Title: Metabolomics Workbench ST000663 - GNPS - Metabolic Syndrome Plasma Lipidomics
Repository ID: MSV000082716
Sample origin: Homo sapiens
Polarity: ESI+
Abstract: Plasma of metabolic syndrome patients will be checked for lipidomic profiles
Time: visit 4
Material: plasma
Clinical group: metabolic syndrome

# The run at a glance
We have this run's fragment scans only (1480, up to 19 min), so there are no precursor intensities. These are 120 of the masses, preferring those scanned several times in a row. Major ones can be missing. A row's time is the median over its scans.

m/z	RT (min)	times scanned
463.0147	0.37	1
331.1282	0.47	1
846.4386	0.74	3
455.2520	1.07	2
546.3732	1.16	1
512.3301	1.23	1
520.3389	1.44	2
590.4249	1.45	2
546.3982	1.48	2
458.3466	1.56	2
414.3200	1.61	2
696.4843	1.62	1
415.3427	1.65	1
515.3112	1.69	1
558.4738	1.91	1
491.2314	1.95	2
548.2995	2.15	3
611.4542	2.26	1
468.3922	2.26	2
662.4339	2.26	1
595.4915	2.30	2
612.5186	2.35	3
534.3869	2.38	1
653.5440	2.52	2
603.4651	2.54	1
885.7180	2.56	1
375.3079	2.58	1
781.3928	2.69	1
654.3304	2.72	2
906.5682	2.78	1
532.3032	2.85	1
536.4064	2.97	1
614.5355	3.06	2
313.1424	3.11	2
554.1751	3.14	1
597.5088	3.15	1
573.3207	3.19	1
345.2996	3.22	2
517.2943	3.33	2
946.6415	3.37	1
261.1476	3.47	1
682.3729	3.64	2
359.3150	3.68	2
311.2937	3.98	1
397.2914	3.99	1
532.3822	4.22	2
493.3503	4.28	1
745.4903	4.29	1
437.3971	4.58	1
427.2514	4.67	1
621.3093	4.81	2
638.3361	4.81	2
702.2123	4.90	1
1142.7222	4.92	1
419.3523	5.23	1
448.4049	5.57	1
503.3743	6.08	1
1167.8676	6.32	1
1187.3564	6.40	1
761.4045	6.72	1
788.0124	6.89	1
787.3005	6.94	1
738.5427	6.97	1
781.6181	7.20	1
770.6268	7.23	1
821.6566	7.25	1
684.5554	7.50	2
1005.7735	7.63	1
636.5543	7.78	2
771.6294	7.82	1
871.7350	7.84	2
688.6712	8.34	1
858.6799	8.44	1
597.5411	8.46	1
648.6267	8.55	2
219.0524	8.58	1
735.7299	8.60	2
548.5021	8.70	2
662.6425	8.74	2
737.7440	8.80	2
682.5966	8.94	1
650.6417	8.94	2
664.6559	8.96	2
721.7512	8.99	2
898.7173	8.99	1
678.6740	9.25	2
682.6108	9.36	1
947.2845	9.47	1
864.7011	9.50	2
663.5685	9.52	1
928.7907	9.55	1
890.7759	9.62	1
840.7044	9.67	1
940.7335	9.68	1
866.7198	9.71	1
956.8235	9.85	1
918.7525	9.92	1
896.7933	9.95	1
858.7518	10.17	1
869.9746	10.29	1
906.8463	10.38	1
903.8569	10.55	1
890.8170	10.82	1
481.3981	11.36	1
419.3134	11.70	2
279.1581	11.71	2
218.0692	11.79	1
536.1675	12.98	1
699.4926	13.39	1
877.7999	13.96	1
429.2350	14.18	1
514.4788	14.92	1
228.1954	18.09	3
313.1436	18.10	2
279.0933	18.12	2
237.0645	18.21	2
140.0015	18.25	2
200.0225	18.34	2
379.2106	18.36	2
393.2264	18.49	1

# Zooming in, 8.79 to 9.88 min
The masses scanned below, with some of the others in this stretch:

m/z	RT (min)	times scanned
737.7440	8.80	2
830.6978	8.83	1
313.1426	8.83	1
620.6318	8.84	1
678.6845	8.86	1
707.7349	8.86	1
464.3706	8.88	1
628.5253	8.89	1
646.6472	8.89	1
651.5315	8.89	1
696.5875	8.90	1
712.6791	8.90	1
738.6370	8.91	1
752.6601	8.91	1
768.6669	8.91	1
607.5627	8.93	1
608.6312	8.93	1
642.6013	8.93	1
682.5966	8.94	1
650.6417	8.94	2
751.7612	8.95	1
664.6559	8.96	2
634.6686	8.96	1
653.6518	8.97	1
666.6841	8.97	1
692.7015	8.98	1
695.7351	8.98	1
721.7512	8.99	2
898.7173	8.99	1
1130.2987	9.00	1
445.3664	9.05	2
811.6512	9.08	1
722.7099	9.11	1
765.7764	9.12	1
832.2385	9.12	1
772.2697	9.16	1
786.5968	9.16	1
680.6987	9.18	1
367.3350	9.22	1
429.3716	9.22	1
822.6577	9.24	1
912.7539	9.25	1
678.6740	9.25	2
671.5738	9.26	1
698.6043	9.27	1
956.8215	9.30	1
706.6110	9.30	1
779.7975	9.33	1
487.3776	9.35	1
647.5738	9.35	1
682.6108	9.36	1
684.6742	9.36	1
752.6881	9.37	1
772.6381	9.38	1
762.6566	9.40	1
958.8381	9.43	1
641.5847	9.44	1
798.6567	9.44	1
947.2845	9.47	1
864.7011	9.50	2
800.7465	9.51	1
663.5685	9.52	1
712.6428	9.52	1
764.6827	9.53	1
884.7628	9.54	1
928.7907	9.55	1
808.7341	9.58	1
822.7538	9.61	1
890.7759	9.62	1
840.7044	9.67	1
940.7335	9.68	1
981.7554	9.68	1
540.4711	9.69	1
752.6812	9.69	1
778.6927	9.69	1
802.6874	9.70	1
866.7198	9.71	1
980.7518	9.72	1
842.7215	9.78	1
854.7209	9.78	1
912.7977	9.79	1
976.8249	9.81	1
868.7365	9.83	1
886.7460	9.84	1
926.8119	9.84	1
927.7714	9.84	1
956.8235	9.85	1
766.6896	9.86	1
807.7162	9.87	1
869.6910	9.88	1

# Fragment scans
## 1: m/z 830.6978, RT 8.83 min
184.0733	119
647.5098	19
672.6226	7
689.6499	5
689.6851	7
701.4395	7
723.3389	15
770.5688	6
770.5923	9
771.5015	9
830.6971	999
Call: Ion formula probably C48H97NO7P+. This scan alone may not settle the call.
Peak assignments: 184.0733: C5H15NO4P+; 689.6851: C46H89O3+; 830.6971: C48H97NO7P+ (precursor)

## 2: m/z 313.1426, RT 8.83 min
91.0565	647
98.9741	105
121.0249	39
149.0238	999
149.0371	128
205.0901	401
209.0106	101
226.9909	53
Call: Ion formula C19H21O4+; adduct and structure open. This scan alone may not settle the call. Some main peaks are unassigned, so the spectrum may be mixed.

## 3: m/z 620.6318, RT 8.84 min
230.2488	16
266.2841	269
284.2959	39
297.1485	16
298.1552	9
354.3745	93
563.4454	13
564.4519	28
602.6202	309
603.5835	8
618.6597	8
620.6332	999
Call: Ion formula C41H82NO2+; adduct and structure open. This scan alone may not settle the call.
Peak assignments: 230.2488: C14H32NO+; 266.2841: C18H36N+; 284.2959: C18H38NO+; 354.3745: C23H48NO+; 620.6332: C41H82NO2+ (precursor)

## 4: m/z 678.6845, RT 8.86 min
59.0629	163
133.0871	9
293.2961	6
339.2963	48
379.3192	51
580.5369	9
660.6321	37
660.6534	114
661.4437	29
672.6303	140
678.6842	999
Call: Reads as inorganic or metal-containing ion. This scan alone may not settle the call.

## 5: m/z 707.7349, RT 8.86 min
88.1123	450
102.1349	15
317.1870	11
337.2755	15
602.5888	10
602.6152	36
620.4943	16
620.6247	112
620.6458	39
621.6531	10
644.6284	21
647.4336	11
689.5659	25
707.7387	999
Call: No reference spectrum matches. Tentative formulas, best first: C46H95N2O2+, score 0.22. Small ions: 88.1123 C5H14N+.

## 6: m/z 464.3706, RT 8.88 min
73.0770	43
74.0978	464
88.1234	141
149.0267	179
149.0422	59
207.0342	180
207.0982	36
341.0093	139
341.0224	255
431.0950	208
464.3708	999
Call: Ion formula probably C28H50NO4+. This scan alone may not settle the call.

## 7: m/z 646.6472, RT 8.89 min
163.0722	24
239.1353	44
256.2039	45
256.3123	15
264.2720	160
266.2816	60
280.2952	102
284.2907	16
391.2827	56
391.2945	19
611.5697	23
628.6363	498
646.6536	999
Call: Ion formula probably C43H84NO2+. This scan alone may not settle the call.
Peak assignments: 628.6363: C43H82NO+ loss of H2O; 646.6536: C43H84NO2+ (precursor)

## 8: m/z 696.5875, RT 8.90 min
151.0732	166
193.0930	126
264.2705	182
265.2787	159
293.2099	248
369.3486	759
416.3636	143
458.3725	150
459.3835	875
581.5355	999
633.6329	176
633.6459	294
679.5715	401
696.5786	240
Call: Ion formula probably C45H78NO4+. Likely class: Steroids and steroid derivatives. This scan alone may not settle the call.
Peak assignments: 264.2705: C18H34N+; 293.2099: C18H29O3+; 416.3636: C28H48O2+•; 459.3835: C30H51O3+

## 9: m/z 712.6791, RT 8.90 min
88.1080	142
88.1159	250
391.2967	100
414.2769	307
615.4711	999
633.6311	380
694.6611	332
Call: Ion formula C44H90NO5+; adduct and structure open. This scan alone may not settle the call.

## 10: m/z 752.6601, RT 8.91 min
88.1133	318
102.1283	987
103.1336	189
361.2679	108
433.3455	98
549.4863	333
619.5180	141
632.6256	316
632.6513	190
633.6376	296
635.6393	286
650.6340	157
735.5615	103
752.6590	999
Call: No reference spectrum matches. No formula scored well. Small ions: 102.1283 C6H16N+.

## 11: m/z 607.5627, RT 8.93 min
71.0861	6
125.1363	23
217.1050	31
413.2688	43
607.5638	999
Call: Ion formula probably C39H75O4+. This scan alone may not settle the call.

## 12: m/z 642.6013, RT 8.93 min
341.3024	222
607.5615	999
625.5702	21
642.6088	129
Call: Ion formula C39H80NO5+; adduct and structure open. This scan alone may not settle the call.

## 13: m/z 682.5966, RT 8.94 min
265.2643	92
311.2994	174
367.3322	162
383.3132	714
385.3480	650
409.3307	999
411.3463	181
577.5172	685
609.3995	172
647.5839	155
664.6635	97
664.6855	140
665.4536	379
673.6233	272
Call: Ion C41H80NO6+, likely [M+NH4]+ of C41H76O6; structure open.

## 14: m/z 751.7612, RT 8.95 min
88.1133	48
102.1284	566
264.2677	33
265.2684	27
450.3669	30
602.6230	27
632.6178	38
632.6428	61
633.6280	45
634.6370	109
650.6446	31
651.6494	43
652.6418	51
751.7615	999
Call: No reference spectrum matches. Tentative formulas, best first: C48H99N2O3+, score 0.19. Small ions: 102.1284 C6H16N+.

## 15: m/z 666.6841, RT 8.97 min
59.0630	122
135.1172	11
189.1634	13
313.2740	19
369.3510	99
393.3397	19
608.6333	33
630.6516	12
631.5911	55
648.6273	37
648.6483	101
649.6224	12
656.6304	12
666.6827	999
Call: Reads as inorganic or metal-containing ion. This scan alone may not settle the call.

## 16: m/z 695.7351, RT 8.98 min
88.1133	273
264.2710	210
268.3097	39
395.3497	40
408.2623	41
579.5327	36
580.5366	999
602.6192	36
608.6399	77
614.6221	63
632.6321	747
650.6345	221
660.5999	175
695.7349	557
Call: Reads as inorganic or metal-containing ion.

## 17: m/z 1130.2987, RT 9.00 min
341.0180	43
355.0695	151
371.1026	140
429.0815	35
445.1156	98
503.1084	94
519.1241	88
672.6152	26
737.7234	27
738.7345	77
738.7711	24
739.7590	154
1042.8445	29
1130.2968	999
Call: Reads as siloxane background ion. This scan alone may not settle the call.

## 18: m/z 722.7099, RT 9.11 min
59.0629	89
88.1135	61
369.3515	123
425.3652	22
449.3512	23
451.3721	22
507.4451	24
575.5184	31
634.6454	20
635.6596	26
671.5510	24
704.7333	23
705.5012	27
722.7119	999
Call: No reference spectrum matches. No formula scored well.

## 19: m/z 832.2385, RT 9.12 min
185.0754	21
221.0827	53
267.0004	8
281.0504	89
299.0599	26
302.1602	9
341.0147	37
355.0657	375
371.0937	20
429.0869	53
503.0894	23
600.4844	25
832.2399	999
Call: Reads as siloxane background ion.

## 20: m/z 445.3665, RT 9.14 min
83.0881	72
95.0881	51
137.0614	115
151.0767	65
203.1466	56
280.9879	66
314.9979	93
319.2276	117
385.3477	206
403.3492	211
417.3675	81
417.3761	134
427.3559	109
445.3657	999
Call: Ion formula probably C29H49O3+. This scan alone may not settle the call.

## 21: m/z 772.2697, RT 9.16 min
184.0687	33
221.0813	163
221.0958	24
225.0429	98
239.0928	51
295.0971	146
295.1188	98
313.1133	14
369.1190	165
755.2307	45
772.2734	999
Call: Reads as siloxane background ion. This scan alone may not settle the call.

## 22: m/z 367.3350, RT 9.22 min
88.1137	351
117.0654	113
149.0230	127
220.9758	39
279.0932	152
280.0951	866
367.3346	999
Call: Ion formula probably C27H43+. This scan alone may not settle the call.

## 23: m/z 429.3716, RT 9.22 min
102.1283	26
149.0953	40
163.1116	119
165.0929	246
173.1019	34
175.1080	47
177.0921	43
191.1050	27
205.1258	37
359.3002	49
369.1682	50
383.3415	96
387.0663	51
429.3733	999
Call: Ion formula C29H49O2+; adduct and structure open.

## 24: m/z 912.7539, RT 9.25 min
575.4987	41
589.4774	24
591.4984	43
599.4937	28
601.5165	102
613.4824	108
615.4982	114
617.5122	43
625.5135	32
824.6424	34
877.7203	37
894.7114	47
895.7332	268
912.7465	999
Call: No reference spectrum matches. No formula scored well. Neutral losses: NH3 to 895.7332, H2O + NH3 to 877.7203.

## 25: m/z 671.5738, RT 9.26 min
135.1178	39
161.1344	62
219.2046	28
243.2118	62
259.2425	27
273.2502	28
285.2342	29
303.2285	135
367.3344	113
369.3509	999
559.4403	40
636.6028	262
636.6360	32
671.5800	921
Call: A weak lead: CE 20:5, C47H74O2, [M+H]+. This scan alone may not settle the call.
Peak assignments: 243.2118: C18H27+; 367.3344: C27H43+; 369.3509: C27H45+; 671.5800: C47H75O2+ (precursor)

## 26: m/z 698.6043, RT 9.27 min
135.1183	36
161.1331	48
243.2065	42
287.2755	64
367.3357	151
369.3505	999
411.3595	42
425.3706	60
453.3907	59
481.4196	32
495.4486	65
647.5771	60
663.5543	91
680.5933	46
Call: Ion C45H80NO4+, likely [M+NH4]+ of C45H76O4; structure open. This scan alone may not settle the call.
Peak assignments: 161.1331: C12H17+; 287.2755: C21H35+; 367.3357: C27H43+; 369.3505: C27H45+

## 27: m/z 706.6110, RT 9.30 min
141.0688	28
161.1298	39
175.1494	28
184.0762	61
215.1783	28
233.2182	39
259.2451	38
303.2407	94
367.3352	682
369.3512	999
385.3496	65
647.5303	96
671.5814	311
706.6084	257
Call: [M+NH4]+ of CE 20:4;O, C47H76O3.
Peak assignments: 184.0762: C12H10NO+; 367.3352: C27H43+; 369.3512: C27H45+; 671.5814: C47H75O2+ loss of H2O + NH3; 706.6084: C47H80NO3+ (precursor)

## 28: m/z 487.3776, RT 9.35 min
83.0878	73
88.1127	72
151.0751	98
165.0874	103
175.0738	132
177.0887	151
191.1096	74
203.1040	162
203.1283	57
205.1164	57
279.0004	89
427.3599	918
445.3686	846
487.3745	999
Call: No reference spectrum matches. No formula scored well. Neutral losses: C2H2O to 445.3686, C2H4O2 to 427.3599. Small ions: 88.1127 C5H14N+.

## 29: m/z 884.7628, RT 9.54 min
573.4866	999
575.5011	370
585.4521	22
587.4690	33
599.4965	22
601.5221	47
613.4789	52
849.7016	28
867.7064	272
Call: Ion C56H102NO6+, likely [M+NH4]+ of C56H98O6; structure open. Likely class: Glycerolipids.
Peak assignments: 573.4866: C37H65O4+; 575.5011: C37H67O4+; 601.5221: C39H69O4+

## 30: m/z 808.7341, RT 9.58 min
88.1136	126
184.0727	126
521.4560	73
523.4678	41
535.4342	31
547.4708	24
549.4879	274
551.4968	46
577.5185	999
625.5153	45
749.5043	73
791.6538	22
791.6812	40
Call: Ion C50H98NO6+, likely [M+NH4]+ of C50H94O6; structure open.
Peak assignments: 521.4560: C33H61O4+; 549.4879: C35H65O4+; 577.5185: C37H69O4+

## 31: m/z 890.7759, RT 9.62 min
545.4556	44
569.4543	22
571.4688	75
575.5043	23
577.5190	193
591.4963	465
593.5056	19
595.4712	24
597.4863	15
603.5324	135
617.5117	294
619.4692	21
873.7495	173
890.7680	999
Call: Tentative: TG 52:3;O (C55H100O7, [M+NH4]+).
Peak assignments: 577.5190: C37H69O4+; 591.4963: C37H67O5+; 603.5324: C39H71O4+; 617.5117: C39H69O5+

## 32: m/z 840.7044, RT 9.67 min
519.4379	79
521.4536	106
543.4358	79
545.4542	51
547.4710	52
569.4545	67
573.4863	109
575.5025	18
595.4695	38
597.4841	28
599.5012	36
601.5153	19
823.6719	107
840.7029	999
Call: Ion formula C53H94NO6+; adduct and structure open.
Peak assignments: 545.4542: C35H61O4+; 547.4710: C35H63O4+; 569.4545: C37H61O4+; 573.4863: C37H65O4+; 575.5025: C37H67O4+; 595.4695: C39H63O4+; 599.5012: C39H67O4+; 840.7029: C53H94NO6+ (precursor)

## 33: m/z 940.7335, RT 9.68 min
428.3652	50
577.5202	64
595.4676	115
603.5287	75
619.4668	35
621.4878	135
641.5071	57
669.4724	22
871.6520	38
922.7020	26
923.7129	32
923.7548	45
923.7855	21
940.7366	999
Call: Ion formula C61H98NO6+; adduct and structure open. This scan alone may not settle the call.

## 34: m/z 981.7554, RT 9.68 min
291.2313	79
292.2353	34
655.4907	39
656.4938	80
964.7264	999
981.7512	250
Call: Ion formula probably C63H101N2O6+. Another ion of the same compound would help confirm this.

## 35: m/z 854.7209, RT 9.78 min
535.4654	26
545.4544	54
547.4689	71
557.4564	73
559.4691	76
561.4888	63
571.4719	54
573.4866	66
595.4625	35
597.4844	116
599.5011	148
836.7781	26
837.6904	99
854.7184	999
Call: Ion formula C54H96NO6+; adduct and structure open.
Peak assignments: 545.4544: C35H61O4+; 557.4564: C36H61O4+; 561.4888: C36H65O4+; 571.4719: C37H63O4+; 573.4866: C37H65O4+; 595.4625: C38H61NO4+•; 599.5011: C39H67O4+; 854.7184: C54H96NO6+ (precursor)

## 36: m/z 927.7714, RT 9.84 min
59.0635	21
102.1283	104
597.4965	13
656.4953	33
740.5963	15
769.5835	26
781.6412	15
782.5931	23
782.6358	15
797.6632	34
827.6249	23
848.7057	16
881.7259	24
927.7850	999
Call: Ion formula C57H103N2O7+; adduct and structure open. Another ion of the same compound would help confirm this.
Peak assignments: 102.1283: C6H16N+; 740.5963: C47H80O6+•; 769.5835: C47H79NO7+•; 797.6632: C51H89O6+; 848.7057: C54H92N2O5+•; 881.7259: C56H97O7+ loss of CH6N2; 927.7850: C57H103N2O7+ (precursor)

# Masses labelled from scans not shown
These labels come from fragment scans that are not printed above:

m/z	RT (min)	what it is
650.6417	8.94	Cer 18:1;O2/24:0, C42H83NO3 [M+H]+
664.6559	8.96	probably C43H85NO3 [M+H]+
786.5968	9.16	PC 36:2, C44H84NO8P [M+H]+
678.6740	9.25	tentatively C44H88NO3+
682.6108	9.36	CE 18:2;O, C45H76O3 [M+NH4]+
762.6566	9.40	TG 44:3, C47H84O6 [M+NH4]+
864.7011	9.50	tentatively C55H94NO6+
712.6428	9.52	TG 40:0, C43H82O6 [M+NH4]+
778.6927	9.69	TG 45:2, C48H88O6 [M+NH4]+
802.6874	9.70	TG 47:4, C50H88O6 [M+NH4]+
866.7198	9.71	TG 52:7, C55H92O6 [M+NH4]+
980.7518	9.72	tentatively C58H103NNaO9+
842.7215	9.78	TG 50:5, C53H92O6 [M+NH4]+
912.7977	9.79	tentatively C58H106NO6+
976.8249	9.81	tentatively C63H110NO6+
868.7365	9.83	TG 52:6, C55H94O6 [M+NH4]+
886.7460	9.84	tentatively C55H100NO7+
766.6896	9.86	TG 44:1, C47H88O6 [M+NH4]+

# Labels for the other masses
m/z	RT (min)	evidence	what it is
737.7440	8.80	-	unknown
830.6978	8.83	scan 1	tentatively C48H97NO7P+
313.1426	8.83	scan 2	probably C19H21O4+ (the spectrum may be mixed)
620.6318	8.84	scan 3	probably C41H82NO2+
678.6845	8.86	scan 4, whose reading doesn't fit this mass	unknown
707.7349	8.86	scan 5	unknown
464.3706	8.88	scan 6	tentatively C28H50NO4+
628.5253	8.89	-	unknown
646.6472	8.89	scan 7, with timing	probably [M+H-H2O]+ of the molecule that gives 664.6559 (C43H85NO3)
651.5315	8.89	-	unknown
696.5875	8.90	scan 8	tentatively C45H78NO4+
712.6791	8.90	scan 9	probably C44H90NO5+
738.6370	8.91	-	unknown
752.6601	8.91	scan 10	unknown
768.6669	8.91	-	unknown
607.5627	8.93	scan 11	tentatively C39H75O4+
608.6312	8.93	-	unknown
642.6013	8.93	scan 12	probably C39H80NO5+
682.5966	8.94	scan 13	probably C41H76O6 [M+NH4]+
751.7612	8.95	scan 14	unknown
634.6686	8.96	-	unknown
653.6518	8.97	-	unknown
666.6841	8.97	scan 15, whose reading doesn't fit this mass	unknown
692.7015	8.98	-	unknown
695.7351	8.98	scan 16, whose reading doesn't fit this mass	unknown
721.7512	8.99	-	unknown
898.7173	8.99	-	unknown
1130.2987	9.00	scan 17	probably a siloxane background ion
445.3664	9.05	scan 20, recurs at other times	tentatively C29H49O3+ (perhaps background, or a peak's tail)
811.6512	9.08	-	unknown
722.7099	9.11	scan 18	unknown
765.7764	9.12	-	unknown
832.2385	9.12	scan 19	probably a siloxane background ion
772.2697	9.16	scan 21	probably a siloxane background ion
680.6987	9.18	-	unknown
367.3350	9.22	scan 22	tentatively C27H43+
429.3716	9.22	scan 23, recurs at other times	probably C29H49O2+ (perhaps background, or a peak's tail)
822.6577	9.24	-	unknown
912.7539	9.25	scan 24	unknown
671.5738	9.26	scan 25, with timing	tentatively CE 20:5, C47H74O2 [M+H]+, though it may just be [M+H-H2O]+ of the molecule that gives 706.6110 (CE 20:4;O)
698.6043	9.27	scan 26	probably C45H76O4 [M+NH4]+
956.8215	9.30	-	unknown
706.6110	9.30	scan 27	CE 20:4;O, C47H76O3 [M+NH4]+
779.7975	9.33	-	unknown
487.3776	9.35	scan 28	unknown
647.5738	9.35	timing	probably [M+H-H2O]+ of the molecule that gives 682.6108 (CE 18:2;O)
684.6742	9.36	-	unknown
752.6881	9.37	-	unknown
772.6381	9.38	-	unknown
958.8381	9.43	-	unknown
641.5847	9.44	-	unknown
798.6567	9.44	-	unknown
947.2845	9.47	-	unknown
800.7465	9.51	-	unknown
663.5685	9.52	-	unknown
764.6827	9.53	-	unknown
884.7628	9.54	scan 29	probably C56H98O6 [M+NH4]+
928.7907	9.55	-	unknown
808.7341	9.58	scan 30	probably C50H94O6 [M+NH4]+
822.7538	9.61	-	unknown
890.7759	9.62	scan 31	tentatively TG 52:3;O or an isomer, C55H100O7 [M+NH4]+
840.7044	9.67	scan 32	C53H94NO6+
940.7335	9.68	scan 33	probably C61H98NO6+
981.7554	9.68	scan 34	tentatively C63H101N2O6+
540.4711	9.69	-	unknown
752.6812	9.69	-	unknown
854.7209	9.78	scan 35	C54H96NO6+
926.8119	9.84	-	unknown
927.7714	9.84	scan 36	probably C57H103N2O7+
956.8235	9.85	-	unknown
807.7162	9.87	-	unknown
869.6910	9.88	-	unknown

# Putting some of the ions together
- At 8.96 min, 2 masses probably come from one molecule, C43H85NO3: 664.6559 [M+H]+ and 646.6472 [M+H-H2O]+.
- At 9.36 min, 2 masses probably come from one molecule, CE 18:2;O (C45H76O3): 682.6108 [M+NH4]+ and 647.5738 [M+H-H2O]+.